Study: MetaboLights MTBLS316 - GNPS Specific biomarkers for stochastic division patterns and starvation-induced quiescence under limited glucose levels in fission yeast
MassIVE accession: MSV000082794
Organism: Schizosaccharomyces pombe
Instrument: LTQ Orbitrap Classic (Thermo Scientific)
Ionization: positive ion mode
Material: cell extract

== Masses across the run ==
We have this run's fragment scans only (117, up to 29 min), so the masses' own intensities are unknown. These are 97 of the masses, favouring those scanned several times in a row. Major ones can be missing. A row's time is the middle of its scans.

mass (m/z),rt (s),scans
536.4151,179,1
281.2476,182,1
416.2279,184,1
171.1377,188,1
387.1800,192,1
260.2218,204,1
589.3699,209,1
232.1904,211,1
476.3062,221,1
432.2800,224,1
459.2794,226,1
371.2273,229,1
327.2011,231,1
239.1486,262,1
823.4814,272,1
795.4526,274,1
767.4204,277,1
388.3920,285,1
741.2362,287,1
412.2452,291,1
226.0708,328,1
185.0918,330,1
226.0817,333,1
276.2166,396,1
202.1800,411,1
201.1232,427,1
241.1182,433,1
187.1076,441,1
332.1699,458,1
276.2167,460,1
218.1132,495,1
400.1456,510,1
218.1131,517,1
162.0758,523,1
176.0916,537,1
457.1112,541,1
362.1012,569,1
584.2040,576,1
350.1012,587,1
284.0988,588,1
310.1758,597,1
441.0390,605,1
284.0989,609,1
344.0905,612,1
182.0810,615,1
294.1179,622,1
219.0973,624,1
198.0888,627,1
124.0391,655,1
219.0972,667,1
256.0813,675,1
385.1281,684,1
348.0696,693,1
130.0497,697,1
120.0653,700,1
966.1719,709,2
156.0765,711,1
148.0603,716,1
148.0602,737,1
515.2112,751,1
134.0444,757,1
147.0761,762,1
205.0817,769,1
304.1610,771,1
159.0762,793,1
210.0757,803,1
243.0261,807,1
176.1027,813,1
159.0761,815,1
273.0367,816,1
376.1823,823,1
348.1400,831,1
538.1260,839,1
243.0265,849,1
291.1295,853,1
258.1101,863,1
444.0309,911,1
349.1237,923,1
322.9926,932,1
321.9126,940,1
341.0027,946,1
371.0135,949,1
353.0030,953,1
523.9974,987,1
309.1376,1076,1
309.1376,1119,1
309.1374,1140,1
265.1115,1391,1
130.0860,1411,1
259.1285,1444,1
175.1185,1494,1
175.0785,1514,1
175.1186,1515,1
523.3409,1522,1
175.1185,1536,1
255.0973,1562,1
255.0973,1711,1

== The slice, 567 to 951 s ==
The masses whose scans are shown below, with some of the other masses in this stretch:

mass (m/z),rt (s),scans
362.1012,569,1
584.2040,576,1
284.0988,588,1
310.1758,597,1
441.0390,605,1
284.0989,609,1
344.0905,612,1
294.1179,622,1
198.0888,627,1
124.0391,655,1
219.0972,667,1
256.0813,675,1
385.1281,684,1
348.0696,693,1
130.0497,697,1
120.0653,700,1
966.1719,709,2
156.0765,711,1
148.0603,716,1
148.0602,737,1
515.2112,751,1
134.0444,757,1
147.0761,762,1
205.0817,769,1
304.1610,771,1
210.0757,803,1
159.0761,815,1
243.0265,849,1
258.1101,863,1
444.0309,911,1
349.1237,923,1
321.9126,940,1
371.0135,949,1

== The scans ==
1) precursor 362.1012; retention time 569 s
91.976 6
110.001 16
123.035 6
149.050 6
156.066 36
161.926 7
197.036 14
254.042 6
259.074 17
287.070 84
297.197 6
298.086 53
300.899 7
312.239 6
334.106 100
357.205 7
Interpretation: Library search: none. No confident formula. Mass differences fit CO to 334.106, CH2O2 + H2O to 298.086, C2H5NO2 to 287.070. By mass alone: 156.066 C7H10NO3+.

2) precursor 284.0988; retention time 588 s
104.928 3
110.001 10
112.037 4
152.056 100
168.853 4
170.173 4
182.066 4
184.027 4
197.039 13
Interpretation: C10H14N5O5+; most likely C10H13N5O5 as [M+H]+. No structure assigned. (p = 0.75).
Candidates for C10H13N5O5 [M+H]+, with the chance of each:
- Guanosine, Nc1nc2c(ncn2C2OC(CO)C(O)C2O)c(=O)[nH]1: 35%
- not listed: 65%
Peaks:
- 152.056: C5H6N5O+ (C5H8O4 lost)

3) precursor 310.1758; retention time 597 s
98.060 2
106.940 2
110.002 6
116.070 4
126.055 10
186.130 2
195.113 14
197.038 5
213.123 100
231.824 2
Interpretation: [M+H]+ of C15H23N3O4; a weak lead is Pro-Pro-Pro, O=C(O)C1CCCN1C(=O)C1CCCN1C(=O)C1CCCN1 or something close to it. (p = 0.63).
Peaks:
- 213.123: C10H17N2O3+ (C5H7NO lost)
- 195.113: C10H15N2O2+ (C5H9NO2 lost)
- 126.055: C6H8NO2+ (C9H16N2O2 lost)

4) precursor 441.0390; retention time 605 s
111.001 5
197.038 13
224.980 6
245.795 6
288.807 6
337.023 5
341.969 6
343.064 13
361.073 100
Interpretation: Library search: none. No confident formula. Mass differences fit HPO3 to 361.073, H3PO4 to 343.064.

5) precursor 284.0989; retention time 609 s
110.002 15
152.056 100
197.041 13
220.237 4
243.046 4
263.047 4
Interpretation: C10H14N5O5+; most likely C10H13N5O5 as [M+H]+. No structure assigned. (p = 0.85).
Candidates for C10H13N5O5 [M+H]+, with the chance of each:
- Guanosine, Nc1nc2c(ncn2C2OC(CO)C(O)C2O)c(=O)[nH]1: 35%
- not listed: 65%
Peaks:
- 152.056: C5H6N5O+ (C5H8O4 lost)

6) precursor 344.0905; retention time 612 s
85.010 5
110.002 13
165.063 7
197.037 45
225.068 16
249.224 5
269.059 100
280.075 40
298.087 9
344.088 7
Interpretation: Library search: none. Ranked ion formulas (unconfirmed): C21H14NO4+, score 0.76. If right, neutral C21H13NO4, [M+H]+. Mass differences fit CH2O2 + H2O to 280.075, C2H5NO2 to 269.059.

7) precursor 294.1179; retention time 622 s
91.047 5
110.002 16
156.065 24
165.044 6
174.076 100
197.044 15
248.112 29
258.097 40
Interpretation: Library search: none. No confident formula. Mass differences fit 2 H2O to 258.097, CH2O2 to 248.112.

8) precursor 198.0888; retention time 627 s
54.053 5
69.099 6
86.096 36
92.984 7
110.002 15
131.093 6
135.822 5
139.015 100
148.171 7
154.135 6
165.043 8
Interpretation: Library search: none. Ranked ion formulas (unconfirmed): C6H17NO4P+, score 0.12. Mass differences fit C3H9N to 139.015. By mass alone: 86.096 C5H12N+.

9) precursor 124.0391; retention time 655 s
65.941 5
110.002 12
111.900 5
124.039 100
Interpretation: Composition C6H6NO2+; not identified further.

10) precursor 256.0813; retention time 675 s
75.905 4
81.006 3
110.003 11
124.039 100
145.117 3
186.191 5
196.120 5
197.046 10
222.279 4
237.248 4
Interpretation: C11H14NO6+; most likely C11H13NO6 as [M+H]+. No structure assigned. A better scan would help confirm this. (p = 0.76).
Candidates for C11H13NO6 [M+H]+, with the chance of each:
- ribosylnicotinic acid, O=C([O-])c1ccc[n+](C2OC(CO)C(O)C2O)c1: 47%
- O=C(OC1OC(CO)C(O)C1O)c1cccnc1: 6%
- O=C([O-])c1ccc[n+](C2OCC(O)C(O)C2O)c1: 6%
- not listed: 41%
Peaks:
- 124.039: C6H6NO2+ (C5H8O4 lost)

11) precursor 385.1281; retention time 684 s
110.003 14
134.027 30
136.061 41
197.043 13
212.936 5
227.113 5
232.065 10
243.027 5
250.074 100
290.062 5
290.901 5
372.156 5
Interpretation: Likely S-adenosylhomocysteine, Nc1ncnc2c1ncn2C1OC(CSCCC(N)C(=O)O)C(O)C1O (C14H20N6O5S, [M+H]+). (p = 0.77). Class: 5'-deoxyribonucleosides.
Candidates for C14H20N6O5S [M+H]+, with the chance of each:
- S-adenosylhomocysteine, Nc1ncnc2c1ncn2C1OC(CSCCC(N)C(=O)O)C(O)C1O: 77%
- not listed: 23%
Peaks:
- 232.065: C10H10N5S+ (C4H11NO5 lost)
- 227.113: C9H15N4O3+ (C5H6N2O2S lost)
- 136.061: C5H6N5+ protonated adenine
- 134.027: C4H8NO2S+ (*SCCC(N)C(=O)O)

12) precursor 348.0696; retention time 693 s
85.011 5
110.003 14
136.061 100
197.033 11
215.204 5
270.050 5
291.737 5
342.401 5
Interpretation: C10H15N5O7P+; most likely C10H14N5O7P as [M+H]+. No structure assigned. (p = 0.85).
Peaks:
- 136.061: C5H6N5+

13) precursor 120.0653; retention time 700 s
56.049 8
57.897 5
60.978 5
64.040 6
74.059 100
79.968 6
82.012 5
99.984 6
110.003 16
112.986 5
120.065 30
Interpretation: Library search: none. Ranked ion formulas (unconfirmed): C4H10NO3+, score 0.82. If right, neutral C4H9NO3, [M+H]+. Under C4H10NO3+: fragment formulas: 74.059 C3H8NO+, 64.040 CH6NO2+, 56.049 C3H6N+. Mass differences fit CH2O2 to 74.059.

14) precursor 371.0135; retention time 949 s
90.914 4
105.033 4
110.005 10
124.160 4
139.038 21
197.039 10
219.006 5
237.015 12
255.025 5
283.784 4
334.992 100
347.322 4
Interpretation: [M+H]+ of C7H16O13P2; best candidate, uncertain: sedoheptulose 1,7-bisphosphate, O=C(COP(=O)(O)O)C(O)C(O)C(O)C(O)COP(=O)(O)O. (p = 0.51).
Candidates for C7H16O13P2 [M+H]+, with the chance of each:
- sedoheptulose 1,7-bisphosphate, O=C(COP(=O)(O)O)C(O)C(O)C(O)C(O)COP(=O)(O)O: 51%
- not listed: 49%
Peaks:
- 334.992: C7H13O11P2+ (2 H2O lost)
- 139.038: C7H7O3+

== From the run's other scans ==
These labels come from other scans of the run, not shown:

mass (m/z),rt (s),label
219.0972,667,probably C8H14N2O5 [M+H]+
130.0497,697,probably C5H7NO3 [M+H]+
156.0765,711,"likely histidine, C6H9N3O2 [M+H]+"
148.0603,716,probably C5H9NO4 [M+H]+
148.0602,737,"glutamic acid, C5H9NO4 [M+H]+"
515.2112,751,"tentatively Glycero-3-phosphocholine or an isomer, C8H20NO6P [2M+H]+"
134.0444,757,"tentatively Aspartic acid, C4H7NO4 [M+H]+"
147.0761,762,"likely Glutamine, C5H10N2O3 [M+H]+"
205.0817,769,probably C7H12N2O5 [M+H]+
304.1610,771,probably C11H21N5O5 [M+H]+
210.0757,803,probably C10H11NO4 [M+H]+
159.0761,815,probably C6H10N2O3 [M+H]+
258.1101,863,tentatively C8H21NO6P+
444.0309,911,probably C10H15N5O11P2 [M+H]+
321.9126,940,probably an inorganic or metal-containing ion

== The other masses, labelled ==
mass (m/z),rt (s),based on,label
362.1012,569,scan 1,unknown
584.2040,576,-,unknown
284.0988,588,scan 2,probably C10H13N5O5 [M+H]+
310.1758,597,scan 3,"tentatively Pro-Pro-Pro or an isomer, C15H23N3O4 [M+H]+"
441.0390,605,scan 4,unknown
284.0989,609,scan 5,probably C10H13N5O5 [M+H]+
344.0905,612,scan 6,unknown
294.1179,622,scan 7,unknown
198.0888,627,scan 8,unknown
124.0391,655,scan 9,probably C6H6NO2+
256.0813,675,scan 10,probably C11H13NO6 [M+H]+
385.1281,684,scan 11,"likely S-adenosylhomocysteine, C14H20N6O5S [M+H]+"
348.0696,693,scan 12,probably C10H14N5O7P [M+H]+
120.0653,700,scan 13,unknown
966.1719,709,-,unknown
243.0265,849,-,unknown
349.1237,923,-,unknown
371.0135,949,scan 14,"tentatively sedoheptulose 1,7-bisphosphate, C7H16O13P2 [M+H]+"